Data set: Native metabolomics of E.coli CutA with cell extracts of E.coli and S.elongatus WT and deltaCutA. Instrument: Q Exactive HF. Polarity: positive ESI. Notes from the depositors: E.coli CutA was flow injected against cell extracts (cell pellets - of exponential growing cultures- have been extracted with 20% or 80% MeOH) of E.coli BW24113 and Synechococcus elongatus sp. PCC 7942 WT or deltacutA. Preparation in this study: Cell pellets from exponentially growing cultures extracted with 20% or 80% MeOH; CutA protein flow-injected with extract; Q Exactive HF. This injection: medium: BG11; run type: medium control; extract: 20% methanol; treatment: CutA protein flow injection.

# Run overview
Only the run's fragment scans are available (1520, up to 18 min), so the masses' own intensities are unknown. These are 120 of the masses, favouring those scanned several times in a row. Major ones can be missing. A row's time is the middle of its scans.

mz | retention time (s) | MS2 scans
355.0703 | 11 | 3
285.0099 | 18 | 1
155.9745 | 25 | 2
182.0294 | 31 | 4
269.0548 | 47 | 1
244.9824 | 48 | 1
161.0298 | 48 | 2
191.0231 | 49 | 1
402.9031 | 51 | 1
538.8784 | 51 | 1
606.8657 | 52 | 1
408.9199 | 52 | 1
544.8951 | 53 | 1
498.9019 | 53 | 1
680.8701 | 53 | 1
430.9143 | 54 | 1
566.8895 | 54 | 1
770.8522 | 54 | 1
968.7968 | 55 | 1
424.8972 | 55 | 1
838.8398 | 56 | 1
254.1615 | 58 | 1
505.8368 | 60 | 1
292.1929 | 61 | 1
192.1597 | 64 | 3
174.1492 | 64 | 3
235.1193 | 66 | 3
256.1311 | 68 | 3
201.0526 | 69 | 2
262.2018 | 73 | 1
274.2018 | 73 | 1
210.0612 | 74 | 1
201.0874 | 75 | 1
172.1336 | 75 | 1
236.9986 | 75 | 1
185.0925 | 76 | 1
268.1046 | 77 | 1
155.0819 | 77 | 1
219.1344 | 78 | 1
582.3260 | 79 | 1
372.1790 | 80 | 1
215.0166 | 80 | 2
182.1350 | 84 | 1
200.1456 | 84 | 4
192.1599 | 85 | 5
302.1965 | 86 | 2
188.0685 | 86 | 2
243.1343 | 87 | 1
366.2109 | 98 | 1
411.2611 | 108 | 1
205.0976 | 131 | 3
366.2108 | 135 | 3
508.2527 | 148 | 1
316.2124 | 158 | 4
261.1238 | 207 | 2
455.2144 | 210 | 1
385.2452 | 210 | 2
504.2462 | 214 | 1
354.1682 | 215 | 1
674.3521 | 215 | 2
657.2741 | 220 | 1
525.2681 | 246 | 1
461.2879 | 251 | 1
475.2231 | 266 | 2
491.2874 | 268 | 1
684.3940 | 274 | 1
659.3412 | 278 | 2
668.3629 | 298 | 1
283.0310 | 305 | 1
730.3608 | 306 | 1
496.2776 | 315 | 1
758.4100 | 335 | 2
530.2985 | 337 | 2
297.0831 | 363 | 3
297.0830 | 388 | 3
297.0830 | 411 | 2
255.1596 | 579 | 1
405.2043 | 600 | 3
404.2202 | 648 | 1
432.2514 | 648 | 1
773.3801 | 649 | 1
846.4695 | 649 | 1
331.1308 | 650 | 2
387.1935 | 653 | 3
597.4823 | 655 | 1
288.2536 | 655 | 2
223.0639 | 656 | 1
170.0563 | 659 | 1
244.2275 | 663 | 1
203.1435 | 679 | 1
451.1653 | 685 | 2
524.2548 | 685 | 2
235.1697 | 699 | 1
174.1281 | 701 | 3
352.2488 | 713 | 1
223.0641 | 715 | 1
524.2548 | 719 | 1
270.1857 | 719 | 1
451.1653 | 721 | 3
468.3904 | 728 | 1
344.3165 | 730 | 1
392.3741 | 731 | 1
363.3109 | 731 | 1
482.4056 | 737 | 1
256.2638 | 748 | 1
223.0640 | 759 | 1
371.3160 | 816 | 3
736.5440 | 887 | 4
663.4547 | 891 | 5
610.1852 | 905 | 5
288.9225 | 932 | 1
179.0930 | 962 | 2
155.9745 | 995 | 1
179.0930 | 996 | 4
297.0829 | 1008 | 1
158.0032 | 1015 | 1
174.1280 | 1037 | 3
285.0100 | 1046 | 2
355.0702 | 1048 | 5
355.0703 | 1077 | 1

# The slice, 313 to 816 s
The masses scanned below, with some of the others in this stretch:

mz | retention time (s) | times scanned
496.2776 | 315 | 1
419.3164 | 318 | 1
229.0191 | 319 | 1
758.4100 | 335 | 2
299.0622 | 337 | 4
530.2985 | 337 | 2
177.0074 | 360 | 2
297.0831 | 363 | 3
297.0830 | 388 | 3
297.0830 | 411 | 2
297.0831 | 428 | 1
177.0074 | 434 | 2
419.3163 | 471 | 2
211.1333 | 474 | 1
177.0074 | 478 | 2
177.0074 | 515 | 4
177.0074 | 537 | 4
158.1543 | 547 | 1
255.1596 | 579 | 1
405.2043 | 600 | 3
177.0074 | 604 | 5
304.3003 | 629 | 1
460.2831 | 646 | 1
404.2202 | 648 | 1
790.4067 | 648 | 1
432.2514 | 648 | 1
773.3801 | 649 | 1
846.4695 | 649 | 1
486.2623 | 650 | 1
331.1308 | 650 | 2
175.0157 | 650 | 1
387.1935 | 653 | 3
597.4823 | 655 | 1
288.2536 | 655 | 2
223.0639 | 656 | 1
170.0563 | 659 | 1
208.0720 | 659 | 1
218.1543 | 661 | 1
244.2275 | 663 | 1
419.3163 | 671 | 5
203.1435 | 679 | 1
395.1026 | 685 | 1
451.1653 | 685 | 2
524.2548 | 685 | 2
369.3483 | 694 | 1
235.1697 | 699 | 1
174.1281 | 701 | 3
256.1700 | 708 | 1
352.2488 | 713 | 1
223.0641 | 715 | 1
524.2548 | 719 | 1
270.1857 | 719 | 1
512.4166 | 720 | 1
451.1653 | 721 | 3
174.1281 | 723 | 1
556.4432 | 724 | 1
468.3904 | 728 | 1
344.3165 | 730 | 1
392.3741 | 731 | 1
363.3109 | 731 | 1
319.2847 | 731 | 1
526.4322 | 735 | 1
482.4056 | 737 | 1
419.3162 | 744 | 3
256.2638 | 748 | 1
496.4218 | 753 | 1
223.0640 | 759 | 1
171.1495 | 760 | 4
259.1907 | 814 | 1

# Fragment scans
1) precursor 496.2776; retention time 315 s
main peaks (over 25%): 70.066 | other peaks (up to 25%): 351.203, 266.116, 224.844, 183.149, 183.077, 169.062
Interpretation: Ion C23H38N5O7+, likely [M+H]+ of C23H37N5O7; structure open. Likely class: Polypeptides.
Candidates for C23H37N5O7 [M+H]+, with the chance of each:
  CCC(C)C(NC(=O)C1CCCN1C(=O)CNC(=O)C1CCC(=O)N1)C(=O)NC(C(=O)O)C(C)C (in silico), p=8%
  CC(C)CC(NC(=O)C1CCCN1C(=O)CNC(=O)C1CCC(=O)N1)C(=O)NC(C(=O)O)C(C)C (in silico), p=6%
  none of these, p=86%
Peak formulas, by exact mass:
  m/z 351.203 C17H27N4O4+ (C6H11NO3 lost)
  m/z 266.116 C14H18O5+•
  m/z 183.149 C10H19N2O+
  m/z 169.062 C7H9N2O3+
  m/z 70.066 C4H8N+

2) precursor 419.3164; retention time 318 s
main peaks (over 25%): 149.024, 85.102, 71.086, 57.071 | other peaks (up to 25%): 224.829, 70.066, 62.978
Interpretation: By mass alone: 149.024 C8H5O3+, 85.102 C6H13+, 71.086 C5H11+, 70.066 C4H8N+. Commonly read as 149.024 (phthalate), though other structures fit. No formula scored well. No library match.

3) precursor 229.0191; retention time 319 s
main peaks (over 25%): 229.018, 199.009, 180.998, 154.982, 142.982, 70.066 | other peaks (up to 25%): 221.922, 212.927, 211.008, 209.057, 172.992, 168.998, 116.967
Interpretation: Losses from the precursor: H2O to 211.008, CH2O to 199.009, C2H4O2 to 168.998. No formula scored well. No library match.

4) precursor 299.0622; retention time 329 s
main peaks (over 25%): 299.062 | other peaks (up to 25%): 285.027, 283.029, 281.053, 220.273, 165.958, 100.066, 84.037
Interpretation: Reads as metal adduct ion. A better scan would help confirm this.

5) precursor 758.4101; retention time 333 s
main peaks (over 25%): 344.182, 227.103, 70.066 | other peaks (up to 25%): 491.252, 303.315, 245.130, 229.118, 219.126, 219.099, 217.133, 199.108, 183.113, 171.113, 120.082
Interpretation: Ion C37H56N7O10+, likely [M+H]+ of C37H55N7O10; structure open. Likely class: Carboxylic acids and derivatives.
Candidates for C37H55N7O10 [M+H]+, with the chance of each:
  CC(NC(=O)C(N)C(C)C)C(=O)N1CCCC1C(=O)NC(Cc1ccccc1)C(=O)N1CCCC1C(=O)NC(CCC(=O)O)C(=O)NC(C(=O)O)C(C)C (in silico), p=19%
  none of these, p=81%
Peak formulas, by exact mass:
  m/z 491.252 C24H35N4O7+
  m/z 344.182 C13H24N6O5+•
  m/z 245.130 C14H17N2O2+
  m/z 229.118 C10H17N2O4+
  m/z 227.103 C10H15N2O4+
  m/z 219.126 C13H17NO2+•
  m/z 217.133 C11H15N5+•
  m/z 199.108 C9H15N2O3+
  m/z 183.113 C9H15N2O2+
  m/z 171.113 C8H15N2O2+
  m/z 120.082 C8H10N+
  m/z 70.066 C4H8N+

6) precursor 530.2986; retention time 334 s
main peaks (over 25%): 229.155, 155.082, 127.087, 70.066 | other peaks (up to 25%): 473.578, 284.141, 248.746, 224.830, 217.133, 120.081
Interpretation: Ion C27H40N5O6+, likely [M+H]+ of C27H39N5O6; structure open. Likely class: Polypeptides.
Candidates for C27H39N5O6 [M+H]+, with the chance of each:
  CCC(C)C(NC(=O)C1CCCN1C(=O)C(Cc1ccccc1)NC(=O)C1CCCN1C(=O)CN)C(=O)O, p=49%
  CC(C)CC(NC(=O)C1CCCN1C(=O)C(Cc1ccccc1)NC(=O)C1CCCN1C(=O)CN)C(=O)O, p=21%
  none of these, p=30%
Peak formulas, by exact mass:
  m/z 284.141 C16H18N3O2+
  m/z 229.155 C11H21N2O3+
  m/z 155.082 C7H11N2O2+
  m/z 127.087 C6H11N2O+
  m/z 120.081 C8H10N+
  m/z 70.066 C4H8N+

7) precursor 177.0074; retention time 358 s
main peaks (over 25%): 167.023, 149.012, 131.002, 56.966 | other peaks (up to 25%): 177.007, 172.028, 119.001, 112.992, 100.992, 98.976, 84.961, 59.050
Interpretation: Probably not a sample metabolite as such: calcium adduct ion, CaC4H9O5+.

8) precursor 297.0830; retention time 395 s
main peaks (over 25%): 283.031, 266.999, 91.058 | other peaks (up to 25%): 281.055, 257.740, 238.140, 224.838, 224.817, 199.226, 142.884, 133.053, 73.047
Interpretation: Probably not a sample metabolite as such: iron adduct ion, FeC10H25O4S+.

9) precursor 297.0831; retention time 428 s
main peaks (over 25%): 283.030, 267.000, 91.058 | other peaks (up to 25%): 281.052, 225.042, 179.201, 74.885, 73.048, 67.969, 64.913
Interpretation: Probably not a sample metabolite as such: iron adduct ion, FeC10H25O4S+.

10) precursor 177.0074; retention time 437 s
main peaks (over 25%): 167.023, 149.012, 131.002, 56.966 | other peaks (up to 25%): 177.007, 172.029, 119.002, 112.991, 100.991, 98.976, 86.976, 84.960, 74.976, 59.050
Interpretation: Probably not a sample metabolite as such: calcium adduct ion, CaC4H9O5+.

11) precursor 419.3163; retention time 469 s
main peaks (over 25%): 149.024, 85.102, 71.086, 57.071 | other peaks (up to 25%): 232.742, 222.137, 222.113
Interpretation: By mass alone: 85.102 C6H13+, 71.086 C5H11+. No formula scored well. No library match.

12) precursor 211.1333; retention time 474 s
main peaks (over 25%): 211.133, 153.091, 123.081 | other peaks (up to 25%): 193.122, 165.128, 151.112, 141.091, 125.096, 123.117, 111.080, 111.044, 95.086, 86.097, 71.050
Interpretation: Ion formula C12H19O3+; adduct and structure open.
Peak formulas, by exact mass:
  m/z 211.133 C12H19O3+ (precursor)
  m/z 165.128 C11H17O+ (CH2O2 lost)
  m/z 153.091 C9H13O2+ (C3H6O lost)
  m/z 151.112 C10H15O+ (C2H4O2 lost)
  m/z 141.091 C8H13O2+ (C4H6O lost)
  m/z 125.096 C8H13O+ (C4H6O2 lost)
  m/z 123.081 C8H11O+ (C4H8O2 lost)
  m/z 111.044 C6H7O2+ (C6H12O lost)
  m/z 95.086 C7H11+ (C5H8O3 lost)
  m/z 71.050 C4H7O+ (C8H12O2 lost)

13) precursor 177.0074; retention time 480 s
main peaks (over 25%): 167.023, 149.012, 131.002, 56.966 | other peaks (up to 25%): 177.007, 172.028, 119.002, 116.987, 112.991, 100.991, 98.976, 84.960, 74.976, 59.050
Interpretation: Probably not a sample metabolite as such: calcium adduct ion, CaC4H9O5+.

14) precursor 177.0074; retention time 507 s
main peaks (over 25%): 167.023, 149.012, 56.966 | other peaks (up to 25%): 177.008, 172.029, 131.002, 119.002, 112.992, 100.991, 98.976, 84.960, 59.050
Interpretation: Probably not a sample metabolite as such: calcium adduct ion, CaC4H9O5+.

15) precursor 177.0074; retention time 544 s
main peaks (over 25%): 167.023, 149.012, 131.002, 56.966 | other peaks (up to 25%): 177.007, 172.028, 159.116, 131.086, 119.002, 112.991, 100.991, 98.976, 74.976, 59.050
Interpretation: Probably not a sample metabolite as such: calcium adduct ion, CaC4H9O5+.

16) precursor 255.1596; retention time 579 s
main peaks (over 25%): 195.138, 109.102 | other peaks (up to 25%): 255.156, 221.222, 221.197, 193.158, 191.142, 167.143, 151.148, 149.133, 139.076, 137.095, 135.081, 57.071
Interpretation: Ion C14H23O4+, likely [M+H]+ of C14H22O4; structure open.
Peak formulas, by exact mass:
  m/z 195.138 C12H19O2+ (C2H4O2 lost)
  m/z 193.158 C13H21O+ (CH2O3 lost)
  m/z 167.143 C11H19O+ (C3H4O3 lost)
  m/z 151.148 C11H19+ (C3H4O4 lost)
  m/z 149.133 C11H17+ (C3H6O4 lost)
  m/z 139.076 C8H11O2+ (C6H12O2 lost)
  m/z 135.081 C9H11O+ (C5H12O3 lost)
  m/z 109.102 C8H13+ (C6H10O4 lost)
  m/z 57.071 C4H9+ (C10H14O4 lost)

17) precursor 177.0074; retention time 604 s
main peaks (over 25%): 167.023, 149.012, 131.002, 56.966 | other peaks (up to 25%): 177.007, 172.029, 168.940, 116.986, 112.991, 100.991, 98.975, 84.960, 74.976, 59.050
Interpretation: Probably not a sample metabolite as such: calcium adduct ion, CaC4H9O5+.

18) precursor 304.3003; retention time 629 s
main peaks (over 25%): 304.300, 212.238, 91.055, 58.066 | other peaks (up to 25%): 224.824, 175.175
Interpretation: [M]+ of C21H38N: Benzododecinium, CCCCCCCCCCCC[N+](C)(C)Cc1ccccc1, or an isomer much like it. Likely class: Benzene and substituted derivatives.
Peak formulas, by exact mass:
  m/z 304.300 C21H38N+ (precursor)
  m/z 212.238 C14H30N+ (C7H8 lost)
  m/z 91.055 C7H7+
  m/z 58.066 C3H8N+

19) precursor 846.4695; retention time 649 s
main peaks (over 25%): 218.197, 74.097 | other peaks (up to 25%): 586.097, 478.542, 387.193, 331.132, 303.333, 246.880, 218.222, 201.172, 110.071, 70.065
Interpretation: By mass alone: 74.097 C4H12N+, 70.065 C4H8N+. No formula scored well. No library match.

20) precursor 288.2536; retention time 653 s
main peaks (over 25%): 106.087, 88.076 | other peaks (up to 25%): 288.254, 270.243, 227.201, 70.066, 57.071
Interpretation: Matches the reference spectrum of Lauryl diethanolamide. Formula C16H33NO3, ion [M+H]+, structure CCCCCCCCCCCC(=O)N(CCO)CCO. Chain isomers are possible.
Peak formulas, by exact mass:
  m/z 288.254 C16H34NO3+ (precursor)
  m/z 270.243 C16H32NO2+ (H2O lost)
  m/z 227.201 C14H27O2+ (C2H7NO lost)
  m/z 106.087 C4H12NO2+ (C12H22O lost)
  m/z 88.076 C4H10NO+
  m/z 70.066 C4H8N+
  m/z 57.071 C4H9+

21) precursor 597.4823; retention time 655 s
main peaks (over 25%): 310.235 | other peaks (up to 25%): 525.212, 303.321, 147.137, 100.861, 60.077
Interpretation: Elutes with scan 20, and the two masses fit one molecule, C16H33NO3, as [M+H]+ there and [2M+Na]+ here. So this ion is probably C32H66N2NaO6+.

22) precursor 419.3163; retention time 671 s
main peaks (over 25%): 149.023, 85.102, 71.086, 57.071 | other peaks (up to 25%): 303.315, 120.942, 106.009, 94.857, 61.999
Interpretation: By mass alone: 149.023 C8H5O3+, 85.102 C6H13+, 71.086 C5H11+. Commonly read as 149.023 (phthalate), though other structures fit. No formula scored well. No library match.

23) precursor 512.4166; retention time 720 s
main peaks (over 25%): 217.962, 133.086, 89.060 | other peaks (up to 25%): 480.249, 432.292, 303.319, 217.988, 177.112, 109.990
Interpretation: Ion C26H58NO8+, likely [M+NH4]+ of C26H54O8; structure open. Likely class: Organooxygen compounds. A better scan would help confirm this.
Candidates for C26H54O8 [M+NH4]+, with the chance of each:
  Dodecylheptaglycol, CCCCCCCCCCCCOCCOCCOCCOCCOCCOCCOCCO, p=29%
  CCCCCCCCCCC(C)OCCOCCOCCOCCOCCOCCOCCO (in silico), p=5%
  none of these, p=66%
Peak formulas, by exact mass:
  m/z 133.086 C6H13O3+
  m/z 89.060 C4H9O2+

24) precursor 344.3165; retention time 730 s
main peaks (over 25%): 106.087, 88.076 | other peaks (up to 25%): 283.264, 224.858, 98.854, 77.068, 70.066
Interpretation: [M+H]+ of C20H41NO3; probably N,N-bis(2-hydroxyethyl)hexadecanamide, CCCCCCCCCCCCCCCC(=O)N(CCO)CCO or a near isomer. Likely class: Fatty Acyls.
Peak formulas, by exact mass:
  m/z 283.264 C18H35O2+ (C2H7NO lost)
  m/z 106.087 C4H12NO2+
  m/z 88.076 C4H10NO+
  m/z 70.066 C4H8N+

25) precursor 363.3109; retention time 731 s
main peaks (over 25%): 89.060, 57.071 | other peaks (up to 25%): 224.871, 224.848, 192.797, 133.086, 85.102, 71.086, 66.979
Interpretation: [M+H]+ of C20H42O5; a weak lead is 3,6,9,12-Tetraoxatetracosan-1-ol, CCCCCCCCCCCCOCCOCCOCCOCCO or something close to it. Likely class: Organooxygen compounds.
Peak formulas, by exact mass:
  m/z 85.102 C6H13+
  m/z 71.086 C5H11+
  m/z 57.071 C4H9+

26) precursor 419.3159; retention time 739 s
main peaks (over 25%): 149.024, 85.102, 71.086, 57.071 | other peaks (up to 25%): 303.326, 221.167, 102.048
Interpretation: By mass alone: 149.024 C8H5O3+, 85.102 C6H13+, 71.086 C5H11+. Commonly read as 149.024 (phthalate), though other structures fit. No formula scored well. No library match.

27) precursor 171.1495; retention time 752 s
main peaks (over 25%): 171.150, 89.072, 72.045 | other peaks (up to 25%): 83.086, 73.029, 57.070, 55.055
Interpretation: Ion C9H19N2O+, likely [M+H]+ of C9H18N2O; structure open.
Candidates for C9H18N2O [M+H]+, with the chance of each:
  3-Cyclohexyl-1,1-dimethylurea, CN(C)C(=O)NC1CCCCC1, p=28%
  none of these, p=72%
Peak formulas, by exact mass:
  m/z 171.150 C9H19N2O+ (precursor)
  m/z 89.072 C3H9N2O+ (C6H10 lost)
  m/z 83.086 C6H11+ (C3H8N2O lost)
  m/z 72.045 C3H6NO+ (C6H13N lost)
  m/z 57.070 C4H9+ (C5H10N2O lost)
  m/z 55.055 C4H7+ (C5H12N2O lost)

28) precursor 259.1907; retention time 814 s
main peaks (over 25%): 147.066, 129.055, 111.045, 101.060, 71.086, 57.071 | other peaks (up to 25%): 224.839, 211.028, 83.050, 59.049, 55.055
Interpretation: [M+H]+ of C14H26O4; probably Mono(2-ethylhexyl) adipate, CCCCC(CC)COC(=O)CCCCC(=O)O or a near isomer.
Candidates for C14H26O4 [M+H]+, with the chance of each:
  Mono(2-ethylhexyl) adipate, CCCCC(CC)COC(=O)CCCCC(=O)O, p=40%
  Diisobutyl adipate, CC(C)COC(=O)CCCCC(=O)OCC(C)C, p=4%
  none of these, p=56%
Peak formulas, by exact mass:
  m/z 147.066 C6H11O4+ (C8H16 lost)
  m/z 129.055 C6H9O3+ (C8H18O lost)
  m/z 111.045 C6H7O2+
  m/z 101.060 C5H9O2+ (C9H18O2 lost)
  m/z 83.050 C5H7O+ (C9H20O3 lost)
  m/z 71.086 C5H11+ (C9H16O4 lost)
  m/z 59.049 C3H7O+
  m/z 57.071 C4H9+
  m/z 55.055 C4H7+

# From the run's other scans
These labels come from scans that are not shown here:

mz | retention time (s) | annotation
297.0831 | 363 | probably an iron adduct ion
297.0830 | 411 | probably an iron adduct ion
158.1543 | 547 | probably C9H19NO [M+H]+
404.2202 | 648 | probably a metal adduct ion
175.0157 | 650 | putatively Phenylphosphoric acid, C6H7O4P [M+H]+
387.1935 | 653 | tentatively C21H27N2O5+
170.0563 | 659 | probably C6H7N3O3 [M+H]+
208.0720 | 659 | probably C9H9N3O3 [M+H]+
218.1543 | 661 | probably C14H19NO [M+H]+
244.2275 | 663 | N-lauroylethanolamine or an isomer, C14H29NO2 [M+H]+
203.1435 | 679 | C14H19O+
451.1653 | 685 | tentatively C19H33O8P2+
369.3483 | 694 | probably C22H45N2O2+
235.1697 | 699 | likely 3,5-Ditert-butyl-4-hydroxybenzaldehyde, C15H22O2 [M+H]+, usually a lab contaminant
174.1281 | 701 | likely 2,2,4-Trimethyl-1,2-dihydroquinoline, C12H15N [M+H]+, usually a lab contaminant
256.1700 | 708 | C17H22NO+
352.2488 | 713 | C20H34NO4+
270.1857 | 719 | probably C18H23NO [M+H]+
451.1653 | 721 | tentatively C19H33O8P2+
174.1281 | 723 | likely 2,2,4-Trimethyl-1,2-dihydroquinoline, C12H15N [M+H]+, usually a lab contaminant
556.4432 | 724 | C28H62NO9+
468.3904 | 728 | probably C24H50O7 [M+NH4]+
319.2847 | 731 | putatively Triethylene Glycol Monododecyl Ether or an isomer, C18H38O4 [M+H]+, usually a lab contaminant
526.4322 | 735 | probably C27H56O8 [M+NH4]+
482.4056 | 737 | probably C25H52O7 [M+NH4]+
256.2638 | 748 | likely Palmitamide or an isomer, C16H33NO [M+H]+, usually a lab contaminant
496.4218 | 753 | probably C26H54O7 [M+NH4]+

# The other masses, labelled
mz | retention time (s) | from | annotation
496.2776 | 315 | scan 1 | probably C23H37N5O7 [M+H]+
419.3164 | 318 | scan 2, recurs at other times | not assigned (perhaps background, or a peak's tail)
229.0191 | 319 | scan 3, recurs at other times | not assigned (perhaps background, or a peak's tail)
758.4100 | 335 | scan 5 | probably C37H55N7O10 [M+H]+
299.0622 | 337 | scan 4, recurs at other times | probably a metal adduct ion (perhaps background, or a peak's tail)
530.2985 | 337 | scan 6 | probably C27H39N5O6 [M+H]+
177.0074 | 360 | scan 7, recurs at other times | probably a calcium adduct ion (perhaps background, or a peak's tail)
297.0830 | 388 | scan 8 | probably an iron adduct ion
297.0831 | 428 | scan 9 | probably an iron adduct ion
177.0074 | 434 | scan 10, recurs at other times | probably a calcium adduct ion (perhaps background, or a peak's tail)
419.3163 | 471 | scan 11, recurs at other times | not assigned (perhaps background, or a peak's tail)
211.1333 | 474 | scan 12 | C12H19O3+
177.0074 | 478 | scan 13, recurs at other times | probably a calcium adduct ion (perhaps background, or a peak's tail)
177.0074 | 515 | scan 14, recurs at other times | probably a calcium adduct ion (perhaps background, or a peak's tail)
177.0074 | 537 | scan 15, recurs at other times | probably a calcium adduct ion (perhaps background, or a peak's tail)
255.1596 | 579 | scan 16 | probably C14H22O4 [M+H]+
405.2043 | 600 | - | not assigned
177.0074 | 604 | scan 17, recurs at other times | probably a calcium adduct ion (perhaps background, or a peak's tail)
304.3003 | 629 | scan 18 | Benzododecinium or an isomer, C21H38N [M]+, usually a lab contaminant
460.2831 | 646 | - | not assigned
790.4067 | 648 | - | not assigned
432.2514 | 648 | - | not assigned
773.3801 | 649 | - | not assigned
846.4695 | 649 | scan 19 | not assigned
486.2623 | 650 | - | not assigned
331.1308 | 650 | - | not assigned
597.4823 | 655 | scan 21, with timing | probably [2M+Na]+ of the molecule that gives 288.2536 (putatively Lauryl diethanolamide or an isomer), usually a lab contaminant
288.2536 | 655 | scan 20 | putatively Lauryl diethanolamide or an isomer, C16H33NO3 [M+H]+, usually a lab contaminant
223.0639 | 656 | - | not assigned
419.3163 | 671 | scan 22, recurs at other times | not assigned (perhaps background, or a peak's tail)
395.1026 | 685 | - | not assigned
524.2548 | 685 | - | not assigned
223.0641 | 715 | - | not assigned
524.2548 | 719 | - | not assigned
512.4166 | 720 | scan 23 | probably C26H54O8 [M+NH4]+
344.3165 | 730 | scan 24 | likely N,N-bis(2-hydroxyethyl)hexadecanamide or an isomer, C20H41NO3 [M+H]+, usually a lab contaminant
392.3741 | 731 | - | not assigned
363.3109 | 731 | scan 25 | tentatively 3,6,9,12-Tetraoxatetracosan-1-ol or an isomer, C20H42O5 [M+H]+, usually a lab contaminant
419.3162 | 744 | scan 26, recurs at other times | not assigned (perhaps background, or a peak's tail)
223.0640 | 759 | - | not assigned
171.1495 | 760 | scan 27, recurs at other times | probably C9H18N2O [M+H]+ (perhaps background, or a peak's tail)
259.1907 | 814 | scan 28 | likely Mono(2-ethylhexyl) adipate or an isomer, C14H26O4 [M+H]+, usually a lab contaminant

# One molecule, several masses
- At 655 s, 2 masses probably come from one molecule, putatively Lauryl diethanolamide or an isomer (C16H33NO3), usually a lab contaminant: 288.2536 [M+H]+ and 597.4823 [2M+Na]+.